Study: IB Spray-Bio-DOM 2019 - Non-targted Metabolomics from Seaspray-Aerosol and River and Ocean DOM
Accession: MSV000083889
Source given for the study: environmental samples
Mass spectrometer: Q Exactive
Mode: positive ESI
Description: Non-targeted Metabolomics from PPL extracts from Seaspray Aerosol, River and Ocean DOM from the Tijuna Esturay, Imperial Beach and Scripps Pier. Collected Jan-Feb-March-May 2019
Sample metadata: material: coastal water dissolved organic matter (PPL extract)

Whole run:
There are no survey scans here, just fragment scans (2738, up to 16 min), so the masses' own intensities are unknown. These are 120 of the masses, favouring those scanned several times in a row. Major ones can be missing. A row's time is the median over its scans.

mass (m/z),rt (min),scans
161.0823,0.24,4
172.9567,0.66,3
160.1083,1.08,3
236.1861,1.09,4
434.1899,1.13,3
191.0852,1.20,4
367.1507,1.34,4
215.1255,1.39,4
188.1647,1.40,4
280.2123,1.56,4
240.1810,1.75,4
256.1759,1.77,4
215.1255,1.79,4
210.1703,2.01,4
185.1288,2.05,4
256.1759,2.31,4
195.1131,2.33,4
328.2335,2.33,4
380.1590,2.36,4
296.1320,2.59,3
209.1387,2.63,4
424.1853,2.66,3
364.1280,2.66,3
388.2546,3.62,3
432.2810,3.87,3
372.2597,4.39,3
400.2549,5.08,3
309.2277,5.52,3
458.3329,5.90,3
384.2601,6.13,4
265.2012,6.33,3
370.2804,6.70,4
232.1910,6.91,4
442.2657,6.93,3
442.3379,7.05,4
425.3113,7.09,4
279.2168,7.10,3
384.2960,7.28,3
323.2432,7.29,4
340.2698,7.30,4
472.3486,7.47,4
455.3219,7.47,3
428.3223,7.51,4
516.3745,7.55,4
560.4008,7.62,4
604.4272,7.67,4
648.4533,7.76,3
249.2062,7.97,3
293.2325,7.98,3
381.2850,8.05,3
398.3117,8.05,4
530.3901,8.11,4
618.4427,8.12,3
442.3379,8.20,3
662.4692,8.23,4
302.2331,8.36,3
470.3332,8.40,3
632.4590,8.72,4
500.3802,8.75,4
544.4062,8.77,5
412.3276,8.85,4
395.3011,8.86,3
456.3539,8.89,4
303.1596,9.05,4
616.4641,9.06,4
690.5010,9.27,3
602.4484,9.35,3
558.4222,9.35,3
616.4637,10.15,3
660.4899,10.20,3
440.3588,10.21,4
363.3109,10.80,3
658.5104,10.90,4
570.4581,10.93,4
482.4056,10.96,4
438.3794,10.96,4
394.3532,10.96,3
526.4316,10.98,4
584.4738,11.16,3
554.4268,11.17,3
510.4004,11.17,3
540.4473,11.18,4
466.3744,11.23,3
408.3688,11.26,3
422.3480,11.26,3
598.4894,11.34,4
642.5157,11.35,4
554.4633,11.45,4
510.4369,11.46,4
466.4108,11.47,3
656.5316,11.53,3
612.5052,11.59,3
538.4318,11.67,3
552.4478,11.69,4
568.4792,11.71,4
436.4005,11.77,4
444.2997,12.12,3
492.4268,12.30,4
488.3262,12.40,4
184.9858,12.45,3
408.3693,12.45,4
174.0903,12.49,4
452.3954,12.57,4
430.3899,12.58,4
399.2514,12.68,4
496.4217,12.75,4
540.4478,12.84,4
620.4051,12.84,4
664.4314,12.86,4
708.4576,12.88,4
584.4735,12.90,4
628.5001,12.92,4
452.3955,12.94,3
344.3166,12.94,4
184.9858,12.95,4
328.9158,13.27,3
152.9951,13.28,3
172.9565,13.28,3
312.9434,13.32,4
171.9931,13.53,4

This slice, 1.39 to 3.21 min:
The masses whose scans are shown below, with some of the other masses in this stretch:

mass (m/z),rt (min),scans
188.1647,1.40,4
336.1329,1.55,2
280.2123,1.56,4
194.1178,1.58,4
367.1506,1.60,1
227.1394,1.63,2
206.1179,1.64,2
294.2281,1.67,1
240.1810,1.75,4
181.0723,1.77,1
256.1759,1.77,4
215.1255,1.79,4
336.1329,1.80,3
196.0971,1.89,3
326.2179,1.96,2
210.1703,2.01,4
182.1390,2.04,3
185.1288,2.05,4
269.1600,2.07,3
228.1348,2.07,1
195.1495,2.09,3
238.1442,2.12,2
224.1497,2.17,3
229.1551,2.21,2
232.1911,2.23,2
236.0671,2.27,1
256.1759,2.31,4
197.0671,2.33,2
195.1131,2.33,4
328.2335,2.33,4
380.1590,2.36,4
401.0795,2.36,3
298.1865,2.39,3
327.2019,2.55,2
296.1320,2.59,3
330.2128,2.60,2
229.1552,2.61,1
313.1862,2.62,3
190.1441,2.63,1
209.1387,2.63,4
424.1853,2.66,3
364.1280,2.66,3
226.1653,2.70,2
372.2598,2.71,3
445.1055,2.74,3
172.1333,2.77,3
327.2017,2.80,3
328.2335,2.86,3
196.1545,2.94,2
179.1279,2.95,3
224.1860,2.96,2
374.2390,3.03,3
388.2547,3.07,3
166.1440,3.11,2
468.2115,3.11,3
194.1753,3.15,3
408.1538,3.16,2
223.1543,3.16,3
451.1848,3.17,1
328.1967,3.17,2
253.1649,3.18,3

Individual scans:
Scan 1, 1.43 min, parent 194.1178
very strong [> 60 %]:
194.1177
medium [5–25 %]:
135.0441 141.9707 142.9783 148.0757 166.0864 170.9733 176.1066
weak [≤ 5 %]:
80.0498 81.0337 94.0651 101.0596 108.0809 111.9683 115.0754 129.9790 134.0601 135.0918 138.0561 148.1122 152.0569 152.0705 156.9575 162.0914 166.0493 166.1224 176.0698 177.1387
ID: Composition C11H16NO2+; not identified further. Estimated probability 0.99.
Peak formulas, by exact mass:
80.0498 C5H6N+ (C6H10O2 lost)
81.0337 C5H5O+ (C6H11NO lost)
94.0651 C6H8N+ (C5H8O2 lost)
101.0596 C5H9O2+ (C6H7N lost)
108.0809 C7H10N+ (C4H6O2 lost)
115.0754 C6H11O2+ (C5H5N lost)
134.0601 C8H8NO+ (C3H8O lost)
135.0441 C8H7O2+ (C3H9N lost)
138.0561 C7H8NO2+ (C4H8 lost)
148.0757 C9H10NO+ (C2H6O lost)
148.1122 C10H14N+ (CH2O2 lost)
152.0705 C8H10NO2+ (C3H6 lost)
162.0914 C10H12NO+ (CH4O lost)
166.0864 C9H12NO2+ (C2H4 lost)
166.1224 C10H16NO+ (CO lost)
176.1066 C11H14NO+ (H2O lost)
194.1177 precursor

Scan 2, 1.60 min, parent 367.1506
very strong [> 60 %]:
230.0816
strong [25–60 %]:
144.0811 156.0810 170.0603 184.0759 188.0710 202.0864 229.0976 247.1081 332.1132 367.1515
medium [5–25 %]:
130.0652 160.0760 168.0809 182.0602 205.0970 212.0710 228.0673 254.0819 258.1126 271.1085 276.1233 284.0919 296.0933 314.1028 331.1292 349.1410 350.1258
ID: Best formula C17H22N2O7 as [M+H]+; not identified further.
Peak formulas, by exact mass:
130.0652 C9H8N+
144.0811 C10H10N+
156.0810 C11H10N+
160.0760 C10H10NO+
168.0809 C12H10N+ (C5H13NO7 lost)
170.0603 C11H8NO+ (C6H15NO6 lost)
182.0602 C12H8NO+
184.0759 C12H10NO+ (C5H13NO6 lost)
188.0710 C11H10NO2+ (C6H13NO5 lost)
202.0864 C12H12NO2+ (C5H11NO5 lost)
205.0970 C11H13N2O2+ (C6H10O5 lost)
229.0976 C13H13N2O2+ (C4H10O5 lost)
230.0816 C13H12NO3+ (C4H11NO4 lost)
247.1081 C13H15N2O3+ (C4H8O4 lost)
254.0819 C15H12NO3+
258.1126 C15H16NO3+ (C2H7NO4 lost)
271.1085 C15H15N2O3+
276.1233 C15H18NO4+ (C2H5NO3 lost)
284.0919 C16H14NO4+
314.1028 C17H16NO5+ (2 H2O + NH3 lost)
331.1292 C17H19N2O5+ (2 H2O lost)
332.1132 C17H18NO6+ (H2O + NH3 lost)
349.1410 C17H21N2O6+ (H2O lost)
367.1515 precursor

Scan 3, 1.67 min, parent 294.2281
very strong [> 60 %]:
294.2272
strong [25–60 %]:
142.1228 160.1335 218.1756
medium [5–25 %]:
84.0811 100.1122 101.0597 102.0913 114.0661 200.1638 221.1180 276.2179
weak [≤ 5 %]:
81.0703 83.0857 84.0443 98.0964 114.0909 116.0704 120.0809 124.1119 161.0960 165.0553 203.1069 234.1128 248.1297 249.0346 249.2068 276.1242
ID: Composition C14H32NO5+; not identified further. Estimated probability 1.00.
Peak formulas, by exact mass:
81.0703 C6H9+
83.0857 C6H11+
84.0443 C4H6NO+
84.0811 C5H10N+
98.0964 C6H12N+
100.1122 C6H14N+ (C8H18O5 lost)
101.0597 C5H9O2+
102.0913 C5H12NO+ (C9H20O4 lost)
114.0909 C6H12NO+
116.0704 C5H10NO2+
120.0809 C8H10N+
124.1119 C8H14N+
142.1228 C8H16NO+
160.1335 C8H18NO2+ (C6H14O3 lost)
161.0960 C11H13O+
200.1638 C11H22NO2+
218.1756 C11H24NO3+ (C3H8O2 lost)
249.2068 C13H29O4+ (CH3NO lost)
276.2179 C14H30NO4+ (H2O lost)
294.2272 precursor

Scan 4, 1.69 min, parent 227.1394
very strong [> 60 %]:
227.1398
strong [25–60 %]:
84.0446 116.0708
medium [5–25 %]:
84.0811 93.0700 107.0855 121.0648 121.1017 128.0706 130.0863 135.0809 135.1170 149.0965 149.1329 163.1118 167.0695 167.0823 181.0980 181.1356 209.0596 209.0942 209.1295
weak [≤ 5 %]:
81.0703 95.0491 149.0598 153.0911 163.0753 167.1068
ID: C11H19N2O3+; most likely C11H18N2O3 as [M+H]+. No structure assigned. Estimated probability 0.88.
Peak formulas, by exact mass:
81.0703 C6H9+ (C5H10N2O3 lost)
84.0446 C4H6NO+ (C7H13NO2 lost)
84.0811 C5H10N+ (C6H9NO3 lost)
93.0700 C7H9+ (C4H10N2O3 lost)
95.0491 C6H7O+ (C5H12N2O2 lost)
107.0855 C8H11+ (C3H8N2O3 lost)
116.0708 C5H10NO2+ (C6H9NO lost)
121.0648 C8H9O+ (C3H10N2O2 lost)
121.1017 C9H13+ (C2H6N2O3 lost)
128.0706 C6H10NO2+ (C5H9NO lost)
130.0863 C6H12NO2+ (C5H7NO lost)
135.0809 C9H11O+ (C2H8N2O2 lost)
135.1170 C10H15+ (CH4N2O3 lost)
149.0598 C9H9O2+
149.0965 C10H13O+ (CH6N2O2 lost)
153.0911 C9H13O2+ (C2H6N2O lost)
163.0753 C10H11O2+
167.0823 C8H11N2O2+ (C3H8O lost)
167.1068 C10H15O2+ (CH4N2O lost)
181.0980 C9H13N2O2+ (C2H6O lost)
209.1295 C11H17N2O2+ (H2O lost)
227.1398 precursor

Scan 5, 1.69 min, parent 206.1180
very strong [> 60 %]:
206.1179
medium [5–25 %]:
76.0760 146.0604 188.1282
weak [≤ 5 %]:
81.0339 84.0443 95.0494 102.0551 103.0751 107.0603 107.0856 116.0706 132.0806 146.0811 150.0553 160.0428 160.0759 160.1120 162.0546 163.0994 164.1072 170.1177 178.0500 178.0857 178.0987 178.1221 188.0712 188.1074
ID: Composition C12H16NO2+; not identified further. Estimated probability 0.93.
Peak formulas, by exact mass:
76.0760 C3H10NO+ (C9H6O lost)
81.0339 C5H5O+ (C7H11NO lost)
84.0443 C4H6NO+ (C8H10O lost)
95.0494 C6H7O+ (C6H9NO lost)
102.0551 C4H8NO2+ (C8H8 lost)
103.0751 C5H11O2+ (C7H5N lost)
107.0856 C8H11+ (C4H5NO2 lost)
116.0706 C5H10NO2+ (C7H6 lost)
132.0806 C9H10N+ (C3H6O2 lost)
146.0604 C9H8NO+ (C3H8O lost)
150.0553 C8H8NO2+ (C4H8 lost)
160.0759 C10H10NO+ (C2H6O lost)
160.1120 C11H14N+ (CH2O2 lost)
162.0546 C9H8NO2+ (C3H8 lost)
164.1072 C10H14NO+ (C2H2O lost)
178.0857 C10H12NO2+ (C2H4 lost)
178.1221 C11H16NO+ (CO lost)
188.1074 C12H14NO+ (H2O lost)
206.1179 precursor

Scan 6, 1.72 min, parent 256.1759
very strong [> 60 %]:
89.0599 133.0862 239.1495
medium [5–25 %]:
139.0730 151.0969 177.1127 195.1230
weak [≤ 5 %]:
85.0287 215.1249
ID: pentaethylene glycol, OCCOCCOCCOCCOCCO; C10H22O6, [M+NH4]+. No standard was run. Estimated probability 0.91. Class: Organooxygen compounds.
Possible structures for C10H22O6 [M+NH4]+ (probability):
91% pentaethylene glycol, OCCOCCOCCOCCOCCO
9% none of these
Peak formulas, by exact mass:
89.0599 C4H9O2+ (*CCOCCO)
151.0969 C6H15O4+ (*OCCOCCOCCO)
177.1127 C8H17O4+ (*CCOCCOCCOCCO)
195.1230 C8H19O5+ (*OCCOCCOCCOCCO)
239.1495 C10H23O6+ (NH3 lost)

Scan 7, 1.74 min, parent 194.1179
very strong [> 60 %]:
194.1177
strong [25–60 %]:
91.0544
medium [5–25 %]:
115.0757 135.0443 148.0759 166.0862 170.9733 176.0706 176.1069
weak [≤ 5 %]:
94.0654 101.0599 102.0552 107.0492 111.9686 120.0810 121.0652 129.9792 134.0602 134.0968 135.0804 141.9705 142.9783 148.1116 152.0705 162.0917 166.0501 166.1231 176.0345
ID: Composition C11H16NO2+; not identified further. Estimated probability 0.99.
Peak formulas, by exact mass:
91.0544 C7H7+ (C4H9NO2 lost)
94.0654 C6H8N+ (C5H8O2 lost)
101.0599 C5H9O2+ (C6H7N lost)
102.0552 C4H8NO2+ (C7H8 lost)
107.0492 C7H7O+ (C4H9NO lost)
115.0757 C6H11O2+ (C5H5N lost)
120.0810 C8H10N+ (C3H6O2 lost)
121.0652 C8H9O+ (C3H7NO lost)
134.0602 C8H8NO+ (C3H8O lost)
134.0968 C9H12N+ (C2H4O2 lost)
135.0443 C8H7O2+ (C3H9N lost)
135.0804 C9H11O+ (C2H5NO lost)
148.0759 C9H10NO+ (C2H6O lost)
148.1116 C10H14N+ (CH2O2 lost)
152.0705 C8H10NO2+ (C3H6 lost)
162.0917 C10H12NO+ (CH4O lost)
166.0862 C9H12NO2+ (C2H4 lost)
166.1231 C10H16NO+ (CO lost)
176.1069 C11H14NO+ (H2O lost)
194.1177 precursor

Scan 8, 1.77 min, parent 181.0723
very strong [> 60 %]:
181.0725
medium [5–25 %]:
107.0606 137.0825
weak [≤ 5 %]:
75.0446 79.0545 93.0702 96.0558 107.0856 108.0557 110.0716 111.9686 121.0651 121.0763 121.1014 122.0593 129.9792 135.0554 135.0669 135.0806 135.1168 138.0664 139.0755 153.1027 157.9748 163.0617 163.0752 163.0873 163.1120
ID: C7H9N4O2+; most likely C7H8N4O2 as [M+H]+. No structure assigned. Estimated probability 0.95.
Peak formulas, by exact mass:
75.0446 C3H7O2+ (C4H2N4 lost)
96.0558 C4H6N3+ (C3H3NO2 lost)
107.0606 C6H7N2+ (CH2N2O2 lost)
108.0557 C5H6N3+ (C2H3NO2 lost)
110.0716 C5H8N3+ (C2HNO2 lost)
135.0669 C6H7N4+ (CH2O2 lost)
137.0825 C6H9N4+ (CO2 lost)
138.0664 C6H8N3O+ (HNCO lost)
163.0617 C7H7N4O+ (H2O lost)
181.0725 precursor

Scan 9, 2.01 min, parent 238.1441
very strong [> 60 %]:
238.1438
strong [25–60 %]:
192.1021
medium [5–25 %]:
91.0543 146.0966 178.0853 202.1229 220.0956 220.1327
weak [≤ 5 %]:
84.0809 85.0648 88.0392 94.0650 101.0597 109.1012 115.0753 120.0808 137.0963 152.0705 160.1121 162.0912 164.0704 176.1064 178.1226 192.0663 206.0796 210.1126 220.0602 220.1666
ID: C13H20NO3+; most likely C13H19NO3 as [M+H]+. No structure assigned. Estimated probability 0.86.
Peak formulas, by exact mass:
84.0809 C5H10N+ (C8H10O3 lost)
85.0648 C5H9O+ (C8H11NO2 lost)
88.0392 C3H6NO2+ (C10H14O lost)
91.0543 C7H7+ (C6H13NO3 lost)
94.0650 C6H8N+ (C7H12O3 lost)
101.0597 C5H9O2+ (C8H11NO lost)
109.1012 C8H13+ (C5H7NO3 lost)
115.0753 C6H11O2+ (C7H9NO lost)
120.0808 C8H10N+ (C5H10O3 lost)
137.0963 C9H13O+ (C4H7NO2 lost)
146.0966 C10H12N+ (C3H8O3 lost)
152.0705 C8H10NO2+ (C5H10O lost)
160.1121 C11H14N+ (C2H6O3 lost)
162.0912 C10H12NO+ (C3H8O2 lost)
164.0704 C9H10NO2+ (C4H10O lost)
176.1064 C11H14NO+ (C2H6O2 lost)
178.1226 C11H16NO+ (C2H4O2 lost)
192.1021 C11H14NO2+ (C2H6O lost)
202.1229 C13H16NO+ (2 H2O lost)
210.1126 C11H16NO3+ (C2H4 lost)
220.1327 C13H18NO2+ (H2O lost)
238.1438 precursor

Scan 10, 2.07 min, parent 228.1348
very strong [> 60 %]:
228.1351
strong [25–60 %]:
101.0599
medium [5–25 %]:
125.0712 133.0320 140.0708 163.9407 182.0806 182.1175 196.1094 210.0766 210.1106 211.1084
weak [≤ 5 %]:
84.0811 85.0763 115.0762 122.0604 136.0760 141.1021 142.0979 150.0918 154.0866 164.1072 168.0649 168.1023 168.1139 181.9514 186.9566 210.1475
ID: Ion formula probably C10H18N3O3+. The call may need more than this one scan. Estimated probability 0.77.
Possible structures for C10H17N3O3 [M+H]+ (probability):
16% CC(C)CC1NC(=O)C(CC(N)=O)NC1=O
6% Cordycedipeptide A, CCC(C)C1NC(=O)C(CC(N)=O)NC1=O
78% none of these
Peak formulas, by exact mass:
84.0811 C5H10N+ (C5H8N2O3 lost)
85.0763 C4H9N2+ (C6H9NO3 lost)
101.0599 C5H9O2+ (C5H9N3O lost)
115.0762 C6H11O2+ (C4H7N3O lost)
122.0604 C7H8NO+ (C3H10N2O2 lost)
125.0712 C6H9N2O+ (C4H9NO2 lost)
136.0760 C8H10NO+ (C2H8N2O2 lost)
140.0708 C7H10NO2+ (C3H8N2O lost)
141.1021 C7H13N2O+ (C3H5NO2 lost)
154.0866 C8H12NO2+ (C2H6N2O lost)
168.0649 C8H10NO3+ (C2H8N2 lost)
168.1023 C9H14NO2+ (CH4N2O lost)
168.1139 C8H14N3O+ (C2H4O2 lost)
182.0806 C9H12NO3+ (CH6N2 lost)
211.1084 C10H15N2O3+ (NH3 lost)
228.1351 precursor

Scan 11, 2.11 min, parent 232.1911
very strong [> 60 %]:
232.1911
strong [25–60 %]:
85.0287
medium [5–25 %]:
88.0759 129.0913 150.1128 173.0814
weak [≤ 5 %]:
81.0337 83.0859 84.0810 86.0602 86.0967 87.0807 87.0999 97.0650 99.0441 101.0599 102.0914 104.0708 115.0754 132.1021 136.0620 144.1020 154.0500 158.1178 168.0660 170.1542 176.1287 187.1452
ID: Ion formula probably C12H26NO3+. This scan alone may not settle the call. Estimated probability 0.70.
Peak formulas, by exact mass:
81.0337 C5H5O+
83.0859 C6H11+ (C6H15NO3 lost)
85.0287 C4H5O2+
86.0602 C4H8NO+ (C8H18O2 lost)
86.0967 C5H12N+ (C7H14O3 lost)
87.0807 C5H11O+ (C7H15NO2 lost)
88.0759 C4H10NO+ (C8H16O2 lost)
97.0650 C6H9O+
99.0441 C5H7O2+
101.0599 C5H9O2+ (C7H17NO lost)
102.0914 C5H12NO+ (C7H14O2 lost)
104.0708 C4H10NO2+ (C8H16O lost)
115.0754 C6H11O2+ (C6H15NO lost)
129.0913 C7H13O2+ (C5H13NO lost)
132.1021 C6H14NO2+ (C6H12O lost)
144.1020 C7H14NO2+ (C5H12O lost)
150.1128 C6H16NO3+ (C6H10 lost)
170.1542 C10H20NO+ (C2H6O2 lost)
176.1287 C8H18NO3+ (C4H8 lost)
232.1911 precursor

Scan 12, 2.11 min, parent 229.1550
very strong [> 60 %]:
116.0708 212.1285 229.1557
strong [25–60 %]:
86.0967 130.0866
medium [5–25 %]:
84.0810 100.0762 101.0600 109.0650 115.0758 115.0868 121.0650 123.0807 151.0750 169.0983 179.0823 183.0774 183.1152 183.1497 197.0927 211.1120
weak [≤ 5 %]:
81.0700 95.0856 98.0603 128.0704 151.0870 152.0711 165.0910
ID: C11H21N2O3+; most likely C11H20N2O3 as [M+H]+. No structure assigned. Estimated probability 0.98. Class: Carboxylic acids and derivatives.
Peak formulas, by exact mass:
81.0700 C6H9+ (C5H12N2O3 lost)
84.0810 C5H10N+ (C6H11NO3 lost)
86.0967 C5H12N+ (C6H9NO3 lost)
95.0856 C7H11+ (C4H10N2O3 lost)
98.0603 C5H8NO+ (C6H13NO2 lost)
100.0762 C5H10NO+ (C6H11NO2 lost)
101.0600 C5H9O2+ (C6H12N2O lost)
109.0650 C7H9O+ (C4H12N2O2 lost)
115.0758 C6H11O2+ (C5H10N2O lost)
115.0868 C5H11N2O+ (C6H10O2 lost)
116.0708 C5H10NO2+ (C6H11NO lost)
121.0650 C8H9O+
123.0807 C8H11O+ (C3H10N2O2 lost)
128.0704 C6H10NO2+ (C5H11NO lost)
130.0866 C6H12NO2+ (C5H9NO lost)
151.0750 C9H11O2+
151.0870 C8H11N2O+
152.0711 C8H10NO2+
165.0910 C10H13O2+
169.0983 C8H13N2O2+ (C3H8O lost)
183.1497 C10H19N2O+ (CH2O2 lost)
212.1285 C11H18NO3+ (NH3 lost)
229.1557 precursor

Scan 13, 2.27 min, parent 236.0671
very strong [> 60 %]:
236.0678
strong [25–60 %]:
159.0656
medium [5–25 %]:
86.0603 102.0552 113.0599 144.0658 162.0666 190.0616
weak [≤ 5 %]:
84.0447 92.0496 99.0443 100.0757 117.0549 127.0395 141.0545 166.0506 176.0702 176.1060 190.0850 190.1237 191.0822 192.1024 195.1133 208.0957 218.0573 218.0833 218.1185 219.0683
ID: Ion formula probably C10H10N3O4+. The call may need more than this one scan.

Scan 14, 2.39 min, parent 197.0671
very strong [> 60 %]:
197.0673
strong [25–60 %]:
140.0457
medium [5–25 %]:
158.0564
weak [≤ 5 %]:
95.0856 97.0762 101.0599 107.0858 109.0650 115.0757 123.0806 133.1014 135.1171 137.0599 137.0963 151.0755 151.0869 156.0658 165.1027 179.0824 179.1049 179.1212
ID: C7H9N4O3+; most likely C7H8N4O3 as [M+H]+. No structure assigned. Estimated probability 0.98.
Possible structures for C7H8N4O3 [M+H]+ (probability):
16% 1,7-dimethyluric acid, Cn1c(=O)[nH]c2[nH]c(=O)n(C)c2c1=O
84% none of these
Peak formulas, by exact mass:
97.0762 C5H9N2+ (C2N2O3 lost)
101.0599 C5H9O2+ (C2N4O lost)
140.0457 C5H6N3O2+ (C2H3NO lost)
158.0564 C5H8N3O3+ (C2HN lost)
197.0673 precursor

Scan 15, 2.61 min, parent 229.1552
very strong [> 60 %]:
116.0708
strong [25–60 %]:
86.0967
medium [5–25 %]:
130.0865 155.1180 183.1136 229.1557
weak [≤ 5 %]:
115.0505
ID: C11H21N2O3+; most likely C11H20N2O3 as [M+H]+. No structure assigned. Estimated probability 0.97. Class: Carboxylic acids and derivatives.
Possible structures for C11H20N2O3 [M+H]+ (probability):
18% H-Ile-Pro-OH, CCC(C)C(N)C(=O)N1CCCC1C(=O)O
14% Leucylproline, CC(C)CC(N)C(=O)N1CCCC1C(=O)O
68% none of these
Peak formulas, by exact mass:
86.0967 C5H12N+ (C6H9NO3 lost)
115.0505 C4H7N2O2+ (C7H14O lost)
116.0708 C5H10NO2+ (C6H11NO lost)
130.0865 C6H12NO2+ (C5H9NO lost)
155.1180 C8H15N2O+ (C3H6O2 lost)
183.1136 C9H15N2O2+ (C2H6O lost)
229.1557 precursor

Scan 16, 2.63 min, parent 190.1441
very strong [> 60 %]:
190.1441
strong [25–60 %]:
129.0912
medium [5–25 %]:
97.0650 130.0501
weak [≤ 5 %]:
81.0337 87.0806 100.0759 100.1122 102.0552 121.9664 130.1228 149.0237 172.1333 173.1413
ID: Composition C9H20NO3+; not identified further. Estimated probability 0.97.
Peak formulas, by exact mass:
81.0337 C5H5O+
87.0806 C5H11O+ (C4H9NO2 lost)
97.0650 C6H9O+
100.0759 C5H10NO+ (C4H10O2 lost)
100.1122 C6H14N+ (C3H6O3 lost)
102.0552 C4H8NO2+ (C5H12O lost)
129.0912 C7H13O2+ (C2H7NO lost)
130.1228 C7H16NO+ (C2H4O2 lost)
172.1333 C9H18NO2+ (H2O lost)
190.1441 precursor

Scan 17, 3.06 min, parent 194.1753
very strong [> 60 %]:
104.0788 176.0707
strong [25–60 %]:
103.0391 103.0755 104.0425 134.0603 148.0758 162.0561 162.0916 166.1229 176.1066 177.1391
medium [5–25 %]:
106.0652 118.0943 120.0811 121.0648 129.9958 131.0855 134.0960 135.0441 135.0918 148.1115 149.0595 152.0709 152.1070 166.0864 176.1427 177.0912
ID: No formula scored well. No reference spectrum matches.

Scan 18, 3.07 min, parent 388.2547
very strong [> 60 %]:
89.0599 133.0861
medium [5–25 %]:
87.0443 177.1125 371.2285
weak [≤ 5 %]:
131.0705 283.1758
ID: Tentatively Octaethylene glycol, OCCOCCOCCOCCOCCOCCOCCOCCO (C16H34O9, [M+NH4]+). Estimated probability 0.59. Class: Organooxygen compounds.
Possible structures for C16H34O9 [M+NH4]+ (probability):
59% Octaethylene glycol, OCCOCCOCCOCCOCCOCCOCCOCCO
41% none of these
Peak formulas, by exact mass:
87.0443 C4H7O2+
89.0599 C4H9O2+
177.1125 C8H17O4+
371.2285 C16H35O9+ (NH3 lost)

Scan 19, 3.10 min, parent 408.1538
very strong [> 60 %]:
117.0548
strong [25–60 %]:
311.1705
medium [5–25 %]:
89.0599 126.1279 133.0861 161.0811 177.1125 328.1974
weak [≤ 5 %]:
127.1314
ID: C13H30NO11S+; most likely C13H26O11S as [M+NH4]+. No structure assigned. Estimated probability 0.89.
Possible structures for C13H26O11S [M+NH4]+ (probability):
19% COC(=O)COCCOCCOCCOCCOCCOS(=O)(=O)O (in silico)
81% none of these
Peak formulas, by exact mass:
89.0599 C4H9O2+
117.0548 C5H9O3+
161.0811 C7H13O4+
177.1125 C8H17O4+
311.1705 C13H27O8+ (H3NO3S lost)
328.1974 C13H30NO8+ (SO3 lost)

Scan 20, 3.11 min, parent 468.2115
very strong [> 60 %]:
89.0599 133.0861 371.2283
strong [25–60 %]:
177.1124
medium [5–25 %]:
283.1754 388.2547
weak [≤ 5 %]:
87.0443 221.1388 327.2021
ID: Tentatively O=S(=O)(O)OCCOCCOCCOCCOCCOCCOCCOCCO (C16H34O12S, [M+NH4]+). Estimated probability 0.66. Class: Organic sulfuric acids and derivatives.
Possible structures for C16H34O12S [M+NH4]+ (probability):
66% O=S(=O)(O)OCCOCCOCCOCCOCCOCCOCCOCCO
34% none of these
Peak formulas, by exact mass:
89.0599 C4H9O2+
177.1124 C8H17O4+
283.1754 C12H27O7+ (C4H11NO5S lost)
371.2283 C16H35O9+ (H3NO3S lost)

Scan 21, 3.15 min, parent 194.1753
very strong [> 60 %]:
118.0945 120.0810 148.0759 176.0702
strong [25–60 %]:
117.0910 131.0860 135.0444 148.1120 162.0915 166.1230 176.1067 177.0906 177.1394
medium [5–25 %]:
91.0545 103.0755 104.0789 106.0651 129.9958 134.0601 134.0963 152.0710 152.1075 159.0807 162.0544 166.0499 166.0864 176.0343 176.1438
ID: No formula scored well. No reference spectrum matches.

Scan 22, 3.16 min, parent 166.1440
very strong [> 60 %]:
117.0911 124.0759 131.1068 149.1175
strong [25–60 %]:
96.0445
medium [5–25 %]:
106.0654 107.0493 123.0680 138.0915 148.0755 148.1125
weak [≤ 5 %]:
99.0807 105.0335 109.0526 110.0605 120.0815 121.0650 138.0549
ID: C7H20NO3+; most likely C7H16O3 as [M+NH4]+. No structure assigned. This scan alone may not settle the call. Estimated probability 0.81.
Peak formulas, by exact mass:
117.0911 C6H13O2+
131.1068 C7H15O2+ (H2O + NH3 lost)
149.1175 C7H17O3+ (NH3 lost)

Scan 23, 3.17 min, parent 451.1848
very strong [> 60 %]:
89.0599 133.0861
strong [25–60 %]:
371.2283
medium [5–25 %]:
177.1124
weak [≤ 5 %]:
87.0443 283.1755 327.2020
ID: Elutes with scan 20, and the two masses fit one molecule, C16H34O12S, as [M+NH4]+ there and [M+H]+ here. Tentatively O=S(=O)(O)OCCOCCOCCOCCOCCOCCOCCOCCO (C16H34O12S, [M+H]+). Estimated probability 0.52.
Possible structures for C16H34O12S [M+H]+ (probability):
52% O=S(=O)(O)OCCOCCOCCOCCOCCOCCOCCOCCO
48% none of these
Peak formulas, by exact mass:
89.0599 C4H9O2+
177.1124 C8H17O4+
371.2283 C16H35O9+ (SO3 lost)

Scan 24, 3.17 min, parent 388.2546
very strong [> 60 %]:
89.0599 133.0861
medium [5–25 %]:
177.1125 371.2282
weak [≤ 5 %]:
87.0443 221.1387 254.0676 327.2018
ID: Tentatively Octaethylene glycol, OCCOCCOCCOCCOCCOCCOCCOCCO (C16H34O9, [M+NH4]+). Estimated probability 0.59.
Possible structures for C16H34O9 [M+NH4]+ (probability):
59% Octaethylene glycol, OCCOCCOCCOCCOCCOCCOCCOCCO
41% none of these
Peak formulas, by exact mass:
89.0599 C4H9O2+
177.1125 C8H17O4+
371.2282 C16H35O9+ (NH3 lost)

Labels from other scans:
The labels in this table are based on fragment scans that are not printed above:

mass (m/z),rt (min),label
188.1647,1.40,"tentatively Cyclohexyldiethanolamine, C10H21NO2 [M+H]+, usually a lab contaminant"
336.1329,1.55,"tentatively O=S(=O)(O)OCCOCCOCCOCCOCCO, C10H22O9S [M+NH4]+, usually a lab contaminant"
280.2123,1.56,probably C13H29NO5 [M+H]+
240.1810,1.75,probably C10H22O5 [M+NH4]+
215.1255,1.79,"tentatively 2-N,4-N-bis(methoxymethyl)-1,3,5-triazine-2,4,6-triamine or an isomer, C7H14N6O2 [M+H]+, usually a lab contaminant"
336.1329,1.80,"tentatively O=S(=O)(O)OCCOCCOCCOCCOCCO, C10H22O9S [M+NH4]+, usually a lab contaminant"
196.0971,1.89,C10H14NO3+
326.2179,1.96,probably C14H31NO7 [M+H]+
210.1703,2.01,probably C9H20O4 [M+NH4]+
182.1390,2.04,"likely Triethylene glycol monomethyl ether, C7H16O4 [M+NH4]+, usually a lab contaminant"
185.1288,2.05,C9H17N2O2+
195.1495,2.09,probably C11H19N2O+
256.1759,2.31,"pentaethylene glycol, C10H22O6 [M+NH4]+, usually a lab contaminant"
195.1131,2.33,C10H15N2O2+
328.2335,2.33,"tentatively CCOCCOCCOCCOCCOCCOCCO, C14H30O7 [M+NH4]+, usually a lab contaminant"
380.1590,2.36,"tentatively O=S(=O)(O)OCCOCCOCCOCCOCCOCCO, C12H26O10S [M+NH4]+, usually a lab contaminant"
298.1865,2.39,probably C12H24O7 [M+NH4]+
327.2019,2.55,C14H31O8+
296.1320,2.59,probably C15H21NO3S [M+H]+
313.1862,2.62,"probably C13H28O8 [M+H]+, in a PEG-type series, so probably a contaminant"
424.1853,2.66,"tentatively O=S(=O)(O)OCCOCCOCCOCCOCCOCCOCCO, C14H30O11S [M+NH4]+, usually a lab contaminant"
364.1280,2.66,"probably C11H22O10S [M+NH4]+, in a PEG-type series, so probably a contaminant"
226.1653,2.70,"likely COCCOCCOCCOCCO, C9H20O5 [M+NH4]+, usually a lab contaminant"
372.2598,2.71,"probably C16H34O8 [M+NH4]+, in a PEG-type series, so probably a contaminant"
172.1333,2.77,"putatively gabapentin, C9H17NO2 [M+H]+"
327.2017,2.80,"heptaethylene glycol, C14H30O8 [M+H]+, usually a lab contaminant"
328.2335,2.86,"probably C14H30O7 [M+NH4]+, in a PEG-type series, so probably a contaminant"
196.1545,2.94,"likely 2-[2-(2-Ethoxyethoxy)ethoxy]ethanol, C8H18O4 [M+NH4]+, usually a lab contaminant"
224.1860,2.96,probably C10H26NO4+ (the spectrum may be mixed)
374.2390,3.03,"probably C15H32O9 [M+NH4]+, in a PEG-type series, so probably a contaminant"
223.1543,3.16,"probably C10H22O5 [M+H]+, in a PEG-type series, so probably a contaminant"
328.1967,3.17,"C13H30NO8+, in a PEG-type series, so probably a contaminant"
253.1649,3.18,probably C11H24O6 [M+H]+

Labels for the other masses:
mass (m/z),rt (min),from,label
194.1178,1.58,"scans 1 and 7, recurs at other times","C11H16NO2+ (perhaps background, or a peak's tail)"
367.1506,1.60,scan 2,probably C17H22N2O7 [M+H]+
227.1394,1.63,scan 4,probably C11H18N2O3 [M+H]+
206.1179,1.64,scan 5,C12H16NO2+
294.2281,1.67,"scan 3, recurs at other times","C14H32NO5+ (perhaps background, or a peak's tail)"
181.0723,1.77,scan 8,probably C7H8N4O2 [M+H]+
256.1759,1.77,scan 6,"pentaethylene glycol, C10H22O6 [M+NH4]+, usually a lab contaminant"
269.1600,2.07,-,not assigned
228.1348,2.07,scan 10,tentatively C10H18N3O3+
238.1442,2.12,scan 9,probably C13H19NO3 [M+H]+
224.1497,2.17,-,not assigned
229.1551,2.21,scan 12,probably C11H20N2O3 [M+H]+
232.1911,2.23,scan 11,tentatively C12H26NO3+
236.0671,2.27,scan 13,tentatively C10H10N3O4+
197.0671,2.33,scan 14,probably C7H8N4O3 [M+H]+
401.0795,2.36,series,"probably an ethoxylated polymer, one of a series 44.026 Da apart in neutral mass"
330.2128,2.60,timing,"probably [M+NH4]+ of the molecule that gives 313.1862 (C13H28O8), in a PEG-type series, so probably a contaminant"
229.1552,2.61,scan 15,probably C11H20N2O3 [M+H]+
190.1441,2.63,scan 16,C9H20NO3+
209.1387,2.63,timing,"probably [M+H]+ of the molecule that gives 226.1653 (likely COCCOCCOCCOCCO), usually a lab contaminant"
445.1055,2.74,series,"probably an ethoxylated polymer, one of a series 44.026 Da apart in neutral mass"
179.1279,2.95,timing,"probably [M+H]+ of the molecule that gives 196.1545 (likely 2-[2-(2-Ethoxyethoxy)ethoxy]ethanol), usually a lab contaminant"
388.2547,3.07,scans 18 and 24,"tentatively Octaethylene glycol, C16H34O9 [M+NH4]+, usually a lab contaminant"
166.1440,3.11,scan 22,probably C7H16O3 [M+NH4]+
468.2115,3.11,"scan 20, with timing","probably [M+NH4]+ of the molecule that gives 451.1848 (tentatively O=S(=O)(O)OCCOCCOCCOCCOCCOCCOCCOCCO), usually a lab contaminant"
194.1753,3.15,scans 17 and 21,not assigned
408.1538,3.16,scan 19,"probably C13H26O11S [M+NH4]+, in a PEG-type series, so probably a contaminant"
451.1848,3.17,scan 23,"tentatively O=S(=O)(O)OCCOCCOCCOCCOCCOCCOCCOCCO, C16H34O12S [M+H]+, usually a lab contaminant"

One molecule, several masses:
- At 2.62 min, 2 masses probably come from one molecule, C13H28O8, in a PEG-type series, so probably a contaminant: 313.1862 [M+H]+ and 330.2128 [M+NH4]+.
- At 2.70 min, 2 masses probably come from one molecule, likely COCCOCCOCCOCCO (C9H20O5), usually a lab contaminant: 226.1653 [M+NH4]+ and 209.1387 [M+H]+.
- At 2.94 min, 2 masses probably come from one molecule, likely 2-[2-(2-Ethoxyethoxy)ethoxy]ethanol (C8H18O4), usually a lab contaminant: 196.1545 [M+NH4]+ and 179.1279 [M+H]+.
- At 3.17 min, 2 masses probably come from one molecule, tentatively O=S(=O)(O)OCCOCCOCCOCCOCCOCCOCCOCCO (C16H34O12S), usually a lab contaminant: 451.1848 [M+H]+ and 468.2115 [M+NH4]+.